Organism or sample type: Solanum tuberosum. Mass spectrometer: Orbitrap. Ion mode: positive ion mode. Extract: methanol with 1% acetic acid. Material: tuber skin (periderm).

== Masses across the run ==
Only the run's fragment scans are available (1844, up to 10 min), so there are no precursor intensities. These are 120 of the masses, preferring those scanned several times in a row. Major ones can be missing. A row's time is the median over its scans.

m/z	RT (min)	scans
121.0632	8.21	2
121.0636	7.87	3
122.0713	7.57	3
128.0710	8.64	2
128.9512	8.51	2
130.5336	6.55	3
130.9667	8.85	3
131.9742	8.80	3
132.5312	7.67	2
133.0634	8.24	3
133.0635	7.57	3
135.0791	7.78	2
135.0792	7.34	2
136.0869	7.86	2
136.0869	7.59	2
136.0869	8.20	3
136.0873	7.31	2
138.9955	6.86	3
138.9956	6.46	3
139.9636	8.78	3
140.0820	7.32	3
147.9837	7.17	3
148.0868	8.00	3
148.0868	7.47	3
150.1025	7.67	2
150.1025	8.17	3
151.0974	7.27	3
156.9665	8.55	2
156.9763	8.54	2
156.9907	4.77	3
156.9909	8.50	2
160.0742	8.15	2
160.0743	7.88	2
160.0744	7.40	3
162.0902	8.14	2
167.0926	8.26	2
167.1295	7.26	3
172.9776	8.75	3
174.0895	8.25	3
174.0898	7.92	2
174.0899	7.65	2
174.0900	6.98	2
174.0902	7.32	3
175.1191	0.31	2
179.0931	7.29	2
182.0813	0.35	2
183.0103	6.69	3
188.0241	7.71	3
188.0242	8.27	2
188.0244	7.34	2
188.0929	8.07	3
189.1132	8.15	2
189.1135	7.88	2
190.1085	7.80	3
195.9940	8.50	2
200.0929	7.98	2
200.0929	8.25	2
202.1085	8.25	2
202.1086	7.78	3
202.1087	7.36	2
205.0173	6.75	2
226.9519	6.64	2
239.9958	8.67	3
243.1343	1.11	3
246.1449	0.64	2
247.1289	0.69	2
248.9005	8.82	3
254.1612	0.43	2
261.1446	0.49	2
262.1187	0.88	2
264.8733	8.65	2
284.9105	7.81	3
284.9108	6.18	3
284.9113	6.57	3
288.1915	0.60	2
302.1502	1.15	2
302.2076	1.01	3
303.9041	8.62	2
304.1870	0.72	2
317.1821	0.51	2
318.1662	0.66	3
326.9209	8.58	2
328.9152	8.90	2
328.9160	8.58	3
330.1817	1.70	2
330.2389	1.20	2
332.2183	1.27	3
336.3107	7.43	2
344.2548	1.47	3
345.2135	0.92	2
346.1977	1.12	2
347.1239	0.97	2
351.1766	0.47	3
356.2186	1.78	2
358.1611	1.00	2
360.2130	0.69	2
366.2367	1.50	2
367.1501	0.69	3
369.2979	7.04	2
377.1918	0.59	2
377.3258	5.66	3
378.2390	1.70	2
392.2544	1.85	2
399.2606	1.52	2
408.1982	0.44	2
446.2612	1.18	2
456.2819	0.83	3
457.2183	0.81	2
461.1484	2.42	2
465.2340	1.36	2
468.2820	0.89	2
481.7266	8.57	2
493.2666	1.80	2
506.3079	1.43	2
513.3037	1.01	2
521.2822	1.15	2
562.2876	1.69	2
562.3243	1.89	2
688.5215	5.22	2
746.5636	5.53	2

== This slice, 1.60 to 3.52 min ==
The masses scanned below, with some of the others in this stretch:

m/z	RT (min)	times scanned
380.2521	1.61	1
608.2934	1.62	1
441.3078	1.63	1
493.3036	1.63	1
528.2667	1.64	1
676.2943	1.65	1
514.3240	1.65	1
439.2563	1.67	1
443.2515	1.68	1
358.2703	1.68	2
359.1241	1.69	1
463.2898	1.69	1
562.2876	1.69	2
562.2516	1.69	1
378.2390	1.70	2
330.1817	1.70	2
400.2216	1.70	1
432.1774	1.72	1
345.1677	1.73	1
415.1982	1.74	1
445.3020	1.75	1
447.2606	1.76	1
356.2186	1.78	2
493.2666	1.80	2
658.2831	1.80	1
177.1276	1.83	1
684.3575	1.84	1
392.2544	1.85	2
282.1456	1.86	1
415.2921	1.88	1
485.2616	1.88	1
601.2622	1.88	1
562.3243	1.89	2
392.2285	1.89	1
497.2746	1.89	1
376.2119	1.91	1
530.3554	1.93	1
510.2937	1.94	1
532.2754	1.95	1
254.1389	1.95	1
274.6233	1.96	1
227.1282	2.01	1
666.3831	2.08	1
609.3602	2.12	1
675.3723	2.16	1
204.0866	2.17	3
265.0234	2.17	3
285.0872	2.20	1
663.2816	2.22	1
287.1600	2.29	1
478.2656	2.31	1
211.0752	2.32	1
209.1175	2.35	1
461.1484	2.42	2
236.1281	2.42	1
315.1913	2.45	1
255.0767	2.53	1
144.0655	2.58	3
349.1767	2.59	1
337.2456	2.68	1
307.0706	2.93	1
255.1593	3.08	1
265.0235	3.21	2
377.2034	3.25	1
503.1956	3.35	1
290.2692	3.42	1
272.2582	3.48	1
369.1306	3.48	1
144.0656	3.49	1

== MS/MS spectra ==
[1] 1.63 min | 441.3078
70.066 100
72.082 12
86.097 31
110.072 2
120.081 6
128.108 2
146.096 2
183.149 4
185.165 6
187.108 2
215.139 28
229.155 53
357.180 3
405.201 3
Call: Ion C22H41N4O5+, likely [M+H]+ of C22H40N4O5; structure open. Class: Polypeptides.
Peaks:
  229.155 = C11H21N2O3+
  215.139 = C10H19N2O3+
  185.165 = C10H21N2O+
  183.149 = C10H19N2O+
  120.081 = C8H10N+
  86.097 = C5H12N+
  72.082 = C4H10N+
  70.066 = C4H8N+

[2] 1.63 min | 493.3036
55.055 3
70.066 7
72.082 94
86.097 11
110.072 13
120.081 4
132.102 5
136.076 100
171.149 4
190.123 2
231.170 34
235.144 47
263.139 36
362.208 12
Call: Ion C25H41N4O6+, likely [M+H]+ of C25H40N4O6; structure open.
Chance of each structure for C25H40N4O6 [M+H]+:
  CCC(C)C(NC(=O)C(NC(=O)C(NC(=O)C(N)Cc1ccc(O)cc1)C(C)C)C(C)C)C(=O)O (in silico): 0.07
  CC(C)CC(NC(=O)C(NC(=O)C(NC(=O)C(N)Cc1ccc(O)cc1)C(C)C)C(C)C)C(=O)O (in silico): 0.05
  none of these: 0.88
Peaks:
  362.208 = C19H28N3O4+
  263.139 = C14H19N2O3+
  235.144 = C13H19N2O2+
  231.170 = C11H23N2O3+
  136.076 = C8H10NO+
  132.102 = C6H14NO2+
  120.081 = C8H10N+
  110.072 = C5H8N3+
  86.097 = C5H12N+
  72.082 = C4H10N+
  70.066 = C4H8N+

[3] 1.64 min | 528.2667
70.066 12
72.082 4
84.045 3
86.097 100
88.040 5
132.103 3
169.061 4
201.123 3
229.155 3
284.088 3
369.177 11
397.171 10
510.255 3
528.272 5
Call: Low-mass fragments fit 88.040 C3H6NO2+, 86.097 C5H12N+. No confident formula. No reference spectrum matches.

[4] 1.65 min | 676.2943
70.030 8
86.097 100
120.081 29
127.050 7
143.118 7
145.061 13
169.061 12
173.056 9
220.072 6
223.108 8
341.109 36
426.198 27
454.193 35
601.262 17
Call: Neutral losses: C2H5NO2 to 601.262. Low-mass fragments fit 173.056 C6H9N2O4+, 169.061 C7H9N2O3+, 145.061 C5H9N2O3+, 143.118 C7H15N2O+, 127.050 C5H7N2O2+, 120.081 C8H10N+, 86.097 C5H12N+. No confident formula. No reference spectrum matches.

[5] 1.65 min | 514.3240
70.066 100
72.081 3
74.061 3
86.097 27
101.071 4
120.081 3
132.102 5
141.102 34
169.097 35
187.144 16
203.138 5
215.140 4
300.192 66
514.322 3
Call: Ion C24H44N5O7+, likely [M+H]+ of C24H43N5O7; structure open. Class: Polypeptides.
Peaks:
  514.322 = C24H44N5O7+ (precursor)
  300.192 = C14H26N3O4+
  215.140 = C10H19N2O3+
  187.144 = C9H19N2O2+
  169.097 = C8H13N2O2+
  141.102 = C7H13N2O+
  132.102 = C6H14NO2+
  86.097 = C5H12N+
  70.066 = C4H8N+

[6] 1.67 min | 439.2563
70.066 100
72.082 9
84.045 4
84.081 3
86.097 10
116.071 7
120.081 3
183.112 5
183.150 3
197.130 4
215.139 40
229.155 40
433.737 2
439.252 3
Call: Ion C21H35N4O6+, likely [M+H]+ of C21H34N4O6; structure open.
Peaks:
  439.252 = C21H35N4O6+ (precursor)
  229.155 = C11H21N2O3+
  215.139 = C10H19N2O3+
  183.112 = C9H15N2O2+
  116.071 = C5H10NO2+
  86.097 = C5H12N+
  72.082 = C4H10N+
  70.066 = C4H8N+

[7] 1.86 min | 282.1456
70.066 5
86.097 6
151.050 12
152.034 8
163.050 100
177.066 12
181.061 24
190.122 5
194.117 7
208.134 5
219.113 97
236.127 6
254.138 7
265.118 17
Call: Ion C13H20N3O4+, likely [M+H]+ of C13H19N3O4; structure open. Class: Carboxylic acids and derivatives.
Peaks:
  265.118 = C13H17N2O4+
  219.113 = C12H15N2O2+
  208.134 = C12H18NO2+
  194.117 = C11H16NO2+
  181.061 = C8H9N2O3+
  177.066 = C9H9N2O2+
  163.050 = C8H7N2O2+
  152.034 = C7H6NO3+
  151.050 = C7H7N2O2+
  86.097 = C5H12N+
  70.066 = C4H8N+

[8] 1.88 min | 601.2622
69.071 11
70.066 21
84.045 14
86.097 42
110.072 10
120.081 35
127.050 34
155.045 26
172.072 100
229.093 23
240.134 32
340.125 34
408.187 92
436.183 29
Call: Low-mass fragments fit 172.072 C6H10N3O3+, 155.045 C6H7N2O3+, 127.050 C5H7N2O2+, 120.081 C8H10N+, 110.072 C5H8N3+, 86.097 C5H12N+, 84.045 C4H6NO+. No confident formula. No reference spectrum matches.

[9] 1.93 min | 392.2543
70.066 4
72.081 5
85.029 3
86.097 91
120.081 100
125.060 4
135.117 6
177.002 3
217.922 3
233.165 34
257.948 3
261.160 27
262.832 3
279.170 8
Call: Ion C21H34N3O4+, likely [M+H]+ of C21H33N3O4; structure open.
Chance of each structure for C21H33N3O4 [M+H]+:
  Ile-Phe-Ile, CCC(C)C(N)C(=O)NC(Cc1ccccc1)C(=O)NC(C(=O)O)C(C)CC: 0.09
  Leu-Phe-Ile, CCC(C)C(NC(=O)C(Cc1ccccc1)NC(=O)C(N)CC(C)C)C(=O)O: 0.07
  Leu-Phe-Leu, CC(C)CC(N)C(=O)NC(Cc1ccccc1)C(=O)NC(CC(C)C)C(=O)O: 0.05
  Ile-Phe-Leu, CCC(C)C(N)C(=O)NC(Cc1ccccc1)C(=O)NC(CC(C)C)C(=O)O: 0.03
  none of these: 0.76
Peaks:
  279.170 = C15H23N2O3+
  261.160 = C15H21N2O2+
  233.165 = C14H21N2O+
  135.117 = C10H15+
  125.060 = C7H9O2+
  120.081 = C8H10N+
  86.097 = C5H12N+
  72.081 = C4H10N+

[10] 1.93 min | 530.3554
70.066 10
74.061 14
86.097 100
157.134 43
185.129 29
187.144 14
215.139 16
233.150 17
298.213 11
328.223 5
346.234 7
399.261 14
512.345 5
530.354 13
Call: Ion C25H48N5O7+, likely [M+H]+ of C25H47N5O7; structure open. Class: Carboxylic acids and derivatives.
Peaks:
  530.354 = C25H48N5O7+ (precursor)
  512.345 = C25H46N5O6+
  399.261 = C19H35N4O5+
  346.234 = C16H32N3O5+
  328.223 = C16H30N3O4+
  298.213 = C15H28N3O3+
  233.150 = C10H21N2O4+
  215.139 = C10H19N2O3+
  187.144 = C9H19N2O2+
  185.129 = C9H17N2O2+
  157.134 = C8H17N2O+
  86.097 = C5H12N+
  74.061 = C3H8NO+
  70.066 = C4H8N+

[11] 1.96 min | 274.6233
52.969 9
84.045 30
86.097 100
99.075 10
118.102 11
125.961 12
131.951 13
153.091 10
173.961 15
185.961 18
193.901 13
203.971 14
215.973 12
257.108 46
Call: No confident formula. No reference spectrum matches.

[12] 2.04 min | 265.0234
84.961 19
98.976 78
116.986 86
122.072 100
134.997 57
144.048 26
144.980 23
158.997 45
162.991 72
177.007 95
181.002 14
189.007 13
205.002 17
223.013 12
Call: Neutral losses: C2H2O to 223.013, C2H4O2 to 205.002, C6H12O6 to 84.961. No confident formula. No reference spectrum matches.

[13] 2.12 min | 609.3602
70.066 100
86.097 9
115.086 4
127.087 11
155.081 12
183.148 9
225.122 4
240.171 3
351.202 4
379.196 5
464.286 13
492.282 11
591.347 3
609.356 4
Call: Low-mass fragments fit 127.087 C6H11N2O+, 86.097 C5H12N+, 70.066 C4H8N+. No confident formula. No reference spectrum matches.

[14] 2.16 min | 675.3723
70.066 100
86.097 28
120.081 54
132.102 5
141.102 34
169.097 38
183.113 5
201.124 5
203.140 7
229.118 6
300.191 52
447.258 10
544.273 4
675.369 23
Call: Low-mass fragments fit 120.081 C8H10N+, 86.097 C5H12N+, 70.066 C4H8N+. No confident formula. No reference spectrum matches.

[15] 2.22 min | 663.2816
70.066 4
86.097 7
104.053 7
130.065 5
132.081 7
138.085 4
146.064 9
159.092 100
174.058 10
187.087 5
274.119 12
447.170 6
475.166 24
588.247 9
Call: Low-mass fragments fit 159.092 C10H11N2+, 132.081 C9H10N+, 86.097 C5H12N+. No confident formula. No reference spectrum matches.

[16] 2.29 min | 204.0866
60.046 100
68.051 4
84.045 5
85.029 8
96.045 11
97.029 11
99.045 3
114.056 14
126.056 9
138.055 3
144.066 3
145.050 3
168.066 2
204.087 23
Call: The ion is C8H14NO5+. This scan alone may not settle the call.

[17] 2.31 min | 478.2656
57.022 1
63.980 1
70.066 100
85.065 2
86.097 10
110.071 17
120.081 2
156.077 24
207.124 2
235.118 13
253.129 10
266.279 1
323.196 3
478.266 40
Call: Low-mass fragments fit 156.077 C6H10N3O2+, 110.071 C5H8N3+, 86.097 C5H12N+, 70.066 C4H8N+. No confident formula. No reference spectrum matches.

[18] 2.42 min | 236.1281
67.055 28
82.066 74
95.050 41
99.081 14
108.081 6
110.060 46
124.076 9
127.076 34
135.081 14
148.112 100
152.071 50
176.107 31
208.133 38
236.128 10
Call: Ion C13H18NO3+, likely [M+H]+ of C13H17NO3; structure open.
Peaks:
  236.128 = C13H18NO3+ (precursor)
  208.133 = C12H18NO2+
  176.107 = C11H14NO+
  152.071 = C8H10NO2+
  148.112 = C10H14N+
  135.081 = C9H11O+
  127.076 = C7H11O2+
  124.076 = C7H10NO+
  110.060 = C6H8NO+
  108.081 = C7H10N+
  99.081 = C6H11O+
  95.050 = C6H7O+
  82.066 = C5H8N+
  67.055 = C5H7+

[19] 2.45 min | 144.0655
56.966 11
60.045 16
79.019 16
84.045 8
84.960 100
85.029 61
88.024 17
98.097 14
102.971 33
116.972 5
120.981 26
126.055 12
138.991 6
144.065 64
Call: The ion is C6H10NO3+. Another ion of the same compound would help confirm this. Much of the strong signal is not assigned to this ion.

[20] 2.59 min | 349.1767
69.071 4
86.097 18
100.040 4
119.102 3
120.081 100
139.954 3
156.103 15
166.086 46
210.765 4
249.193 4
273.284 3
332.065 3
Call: Ion C18H25N2O5+, likely [M+H]+ of C18H24N2O5; structure open. Class: Carboxylic acids and derivatives.
Peaks:
  166.086 = C9H12NO2+
  156.103 = C8H14NO2+
  120.081 = C8H10N+
  86.097 = C5H12N+

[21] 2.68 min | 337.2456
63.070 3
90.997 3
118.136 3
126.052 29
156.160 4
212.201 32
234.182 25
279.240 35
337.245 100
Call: [M+Na]+ of C17H34N2O3, probably 2-[3-(decanoylamino)propyl-dimethylazaniumyl]acetate, CCCCCCCCCC(=O)NCCC[N+](C)(C)CC(=O)[O-].
Chance of each structure for C17H34N2O3 [M+Na]+:
  2-[3-(decanoylamino)propyl-dimethylazaniumyl]acetate, CCCCCCCCCC(=O)NCCC[N+](C)(C)CC(=O)[O-]: 0.72
  none of these: 0.28
Peaks:
  337.245 = C17H34N2NaO3+ (precursor)
  279.240 = C15H32N2NaO+ (*[N+](C)(C)CCCNC(=O)CCCCCCCCC)
  234.182 = C13H25NNaO+
  212.201 = C13H26NO+ (*CCCNC(=O)CCCCCCCCC)
  126.052 = C4H9NNaO2+

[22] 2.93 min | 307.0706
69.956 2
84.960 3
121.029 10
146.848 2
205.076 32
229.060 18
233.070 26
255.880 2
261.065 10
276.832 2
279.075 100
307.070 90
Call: Neutral losses: CO to 279.075, CH2O2 to 261.065, C2H2O3 to 233.070. Formula candidates: C9H15N4O6S+ 0.41; C13H17NaO5P+ 0.16. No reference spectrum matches.

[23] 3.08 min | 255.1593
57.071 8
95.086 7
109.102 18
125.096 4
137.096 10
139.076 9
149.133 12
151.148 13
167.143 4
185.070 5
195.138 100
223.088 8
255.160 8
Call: Ion C14H23O4+, likely [M+H]+ of C14H22O4; structure open.
Peaks:
  255.160 = C14H23O4+ (precursor)
  195.138 = C12H19O2+
  167.143 = C11H19O+
  151.148 = C11H19+
  149.133 = C11H17+
  139.076 = C8H11O2+
  137.096 = C9H13O+
  125.096 = C8H13O+
  109.102 = C8H13+
  95.086 = C7H11+
  57.071 = C4H9+

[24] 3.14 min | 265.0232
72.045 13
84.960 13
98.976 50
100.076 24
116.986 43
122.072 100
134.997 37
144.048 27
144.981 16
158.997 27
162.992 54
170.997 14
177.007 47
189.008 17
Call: Neutral losses: C6H12O6 to 84.960. Low-mass fragments fit 100.076 C5H10NO+. No confident formula. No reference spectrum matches.

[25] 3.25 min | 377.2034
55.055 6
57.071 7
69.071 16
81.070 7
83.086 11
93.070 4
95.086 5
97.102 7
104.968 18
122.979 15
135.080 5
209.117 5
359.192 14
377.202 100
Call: Low-mass fragments fit 97.102 C7H13+, 95.086 C7H11+, 93.070 C7H9+, 83.086 C6H11+, 81.070 C6H9+, 57.071 C4H9+, 55.055 C4H7+. No confident formula. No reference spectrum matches.

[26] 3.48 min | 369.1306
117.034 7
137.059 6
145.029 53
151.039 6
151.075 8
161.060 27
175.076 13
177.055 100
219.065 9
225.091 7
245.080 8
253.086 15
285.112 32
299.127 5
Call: No confident formula. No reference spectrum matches.

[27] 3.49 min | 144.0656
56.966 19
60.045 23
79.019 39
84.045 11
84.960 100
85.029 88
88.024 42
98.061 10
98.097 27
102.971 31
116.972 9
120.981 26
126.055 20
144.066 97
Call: The ion is C6H10NO3+. Another ion of the same compound would help confirm this.

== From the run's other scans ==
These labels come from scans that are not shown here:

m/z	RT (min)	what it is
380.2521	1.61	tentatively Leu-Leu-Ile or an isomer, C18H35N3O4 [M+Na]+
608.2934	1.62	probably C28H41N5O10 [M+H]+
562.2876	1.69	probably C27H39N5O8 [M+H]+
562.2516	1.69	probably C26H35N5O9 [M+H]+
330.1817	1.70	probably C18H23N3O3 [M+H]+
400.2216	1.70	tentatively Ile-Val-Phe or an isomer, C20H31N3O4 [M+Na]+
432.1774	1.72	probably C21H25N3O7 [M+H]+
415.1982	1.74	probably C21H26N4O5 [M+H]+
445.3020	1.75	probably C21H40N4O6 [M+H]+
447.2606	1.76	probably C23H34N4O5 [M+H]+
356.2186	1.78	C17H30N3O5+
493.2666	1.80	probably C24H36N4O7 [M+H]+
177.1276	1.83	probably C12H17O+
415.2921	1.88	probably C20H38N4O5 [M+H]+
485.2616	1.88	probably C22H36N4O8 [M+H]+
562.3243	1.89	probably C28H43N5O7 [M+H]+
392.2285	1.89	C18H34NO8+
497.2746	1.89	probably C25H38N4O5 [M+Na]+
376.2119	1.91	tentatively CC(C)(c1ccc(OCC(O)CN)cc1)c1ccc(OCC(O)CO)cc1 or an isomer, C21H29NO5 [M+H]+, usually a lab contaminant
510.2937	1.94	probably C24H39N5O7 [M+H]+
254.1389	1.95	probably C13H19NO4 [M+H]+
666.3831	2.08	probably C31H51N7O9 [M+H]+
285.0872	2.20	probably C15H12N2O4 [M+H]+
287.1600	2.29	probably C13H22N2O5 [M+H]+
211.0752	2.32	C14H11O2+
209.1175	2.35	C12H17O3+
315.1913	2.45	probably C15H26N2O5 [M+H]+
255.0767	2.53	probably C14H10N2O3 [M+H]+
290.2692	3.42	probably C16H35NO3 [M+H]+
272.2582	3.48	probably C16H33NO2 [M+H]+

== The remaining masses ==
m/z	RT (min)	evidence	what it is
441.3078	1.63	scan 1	probably C22H40N4O5 [M+H]+
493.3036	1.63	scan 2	probably C25H40N4O6 [M+H]+
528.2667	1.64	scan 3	unknown
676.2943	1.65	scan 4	unknown
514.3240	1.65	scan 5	probably C24H43N5O7 [M+H]+
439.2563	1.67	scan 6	probably C21H34N4O6 [M+H]+
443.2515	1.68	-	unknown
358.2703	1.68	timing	probably [M+H]+ of the molecule that gives 380.2521 (tentatively Leu-Leu-Ile or an isomer)
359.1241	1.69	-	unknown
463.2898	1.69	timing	probably [M+Na]+ of the molecule that gives 441.3078 (C22H40N4O5)
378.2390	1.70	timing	probably [M+H]+ of the molecule that gives 400.2216 (tentatively Ile-Val-Phe or an isomer)
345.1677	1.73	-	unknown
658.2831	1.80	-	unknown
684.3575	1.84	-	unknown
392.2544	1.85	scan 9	probably C21H33N3O4 [M+H]+
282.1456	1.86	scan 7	probably C13H19N3O4 [M+H]+
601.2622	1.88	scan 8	unknown
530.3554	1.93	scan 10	probably C25H47N5O7 [M+H]+
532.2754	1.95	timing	probably [M+Na]+ of the molecule that gives 510.2937 (C24H39N5O7)
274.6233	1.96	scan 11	unknown
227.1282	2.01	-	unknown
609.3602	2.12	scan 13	unknown
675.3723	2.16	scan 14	unknown
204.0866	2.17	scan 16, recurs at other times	probably C8H14NO5+ (perhaps background, or a peak's tail)
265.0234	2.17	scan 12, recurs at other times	unknown (perhaps background, or a peak's tail)
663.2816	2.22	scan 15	unknown
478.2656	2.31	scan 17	unknown
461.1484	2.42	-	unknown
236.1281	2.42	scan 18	probably C13H17NO3 [M+H]+
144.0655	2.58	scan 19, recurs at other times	probably C6H10NO3+ (the spectrum may be mixed) (perhaps background, or a peak's tail)
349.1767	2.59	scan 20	probably C18H24N2O5 [M+H]+
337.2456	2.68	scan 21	likely 2-[3-(decanoylamino)propyl-dimethylazaniumyl]acetate, C17H34N2O3 [M+Na]+, usually a lab contaminant
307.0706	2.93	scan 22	unknown
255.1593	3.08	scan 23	probably C14H22O4 [M+H]+
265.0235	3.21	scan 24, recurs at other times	unknown (perhaps background, or a peak's tail)
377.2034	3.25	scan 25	unknown
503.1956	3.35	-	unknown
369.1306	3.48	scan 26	unknown
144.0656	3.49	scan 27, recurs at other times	probably C6H10NO3+ (perhaps background, or a peak's tail)

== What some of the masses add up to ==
- At 1.61 min, 2 masses probably come from one molecule, tentatively Leu-Leu-Ile or an isomer (C18H35N3O4): 380.2521 [M+Na]+ and 358.2703 [M+H]+.
- At 1.63 min, 2 masses probably come from one molecule, C22H40N4O5: 441.3078 [M+H]+ and 463.2898 [M+Na]+.
- At 1.70 min, 2 masses probably come from one molecule, tentatively Ile-Val-Phe or an isomer (C20H31N3O4): 400.2216 [M+Na]+ and 378.2390 [M+H]+.
- At 1.94 min, 2 masses probably come from one molecule, C24H39N5O7: 510.2937 [M+H]+ and 532.2754 [M+Na]+.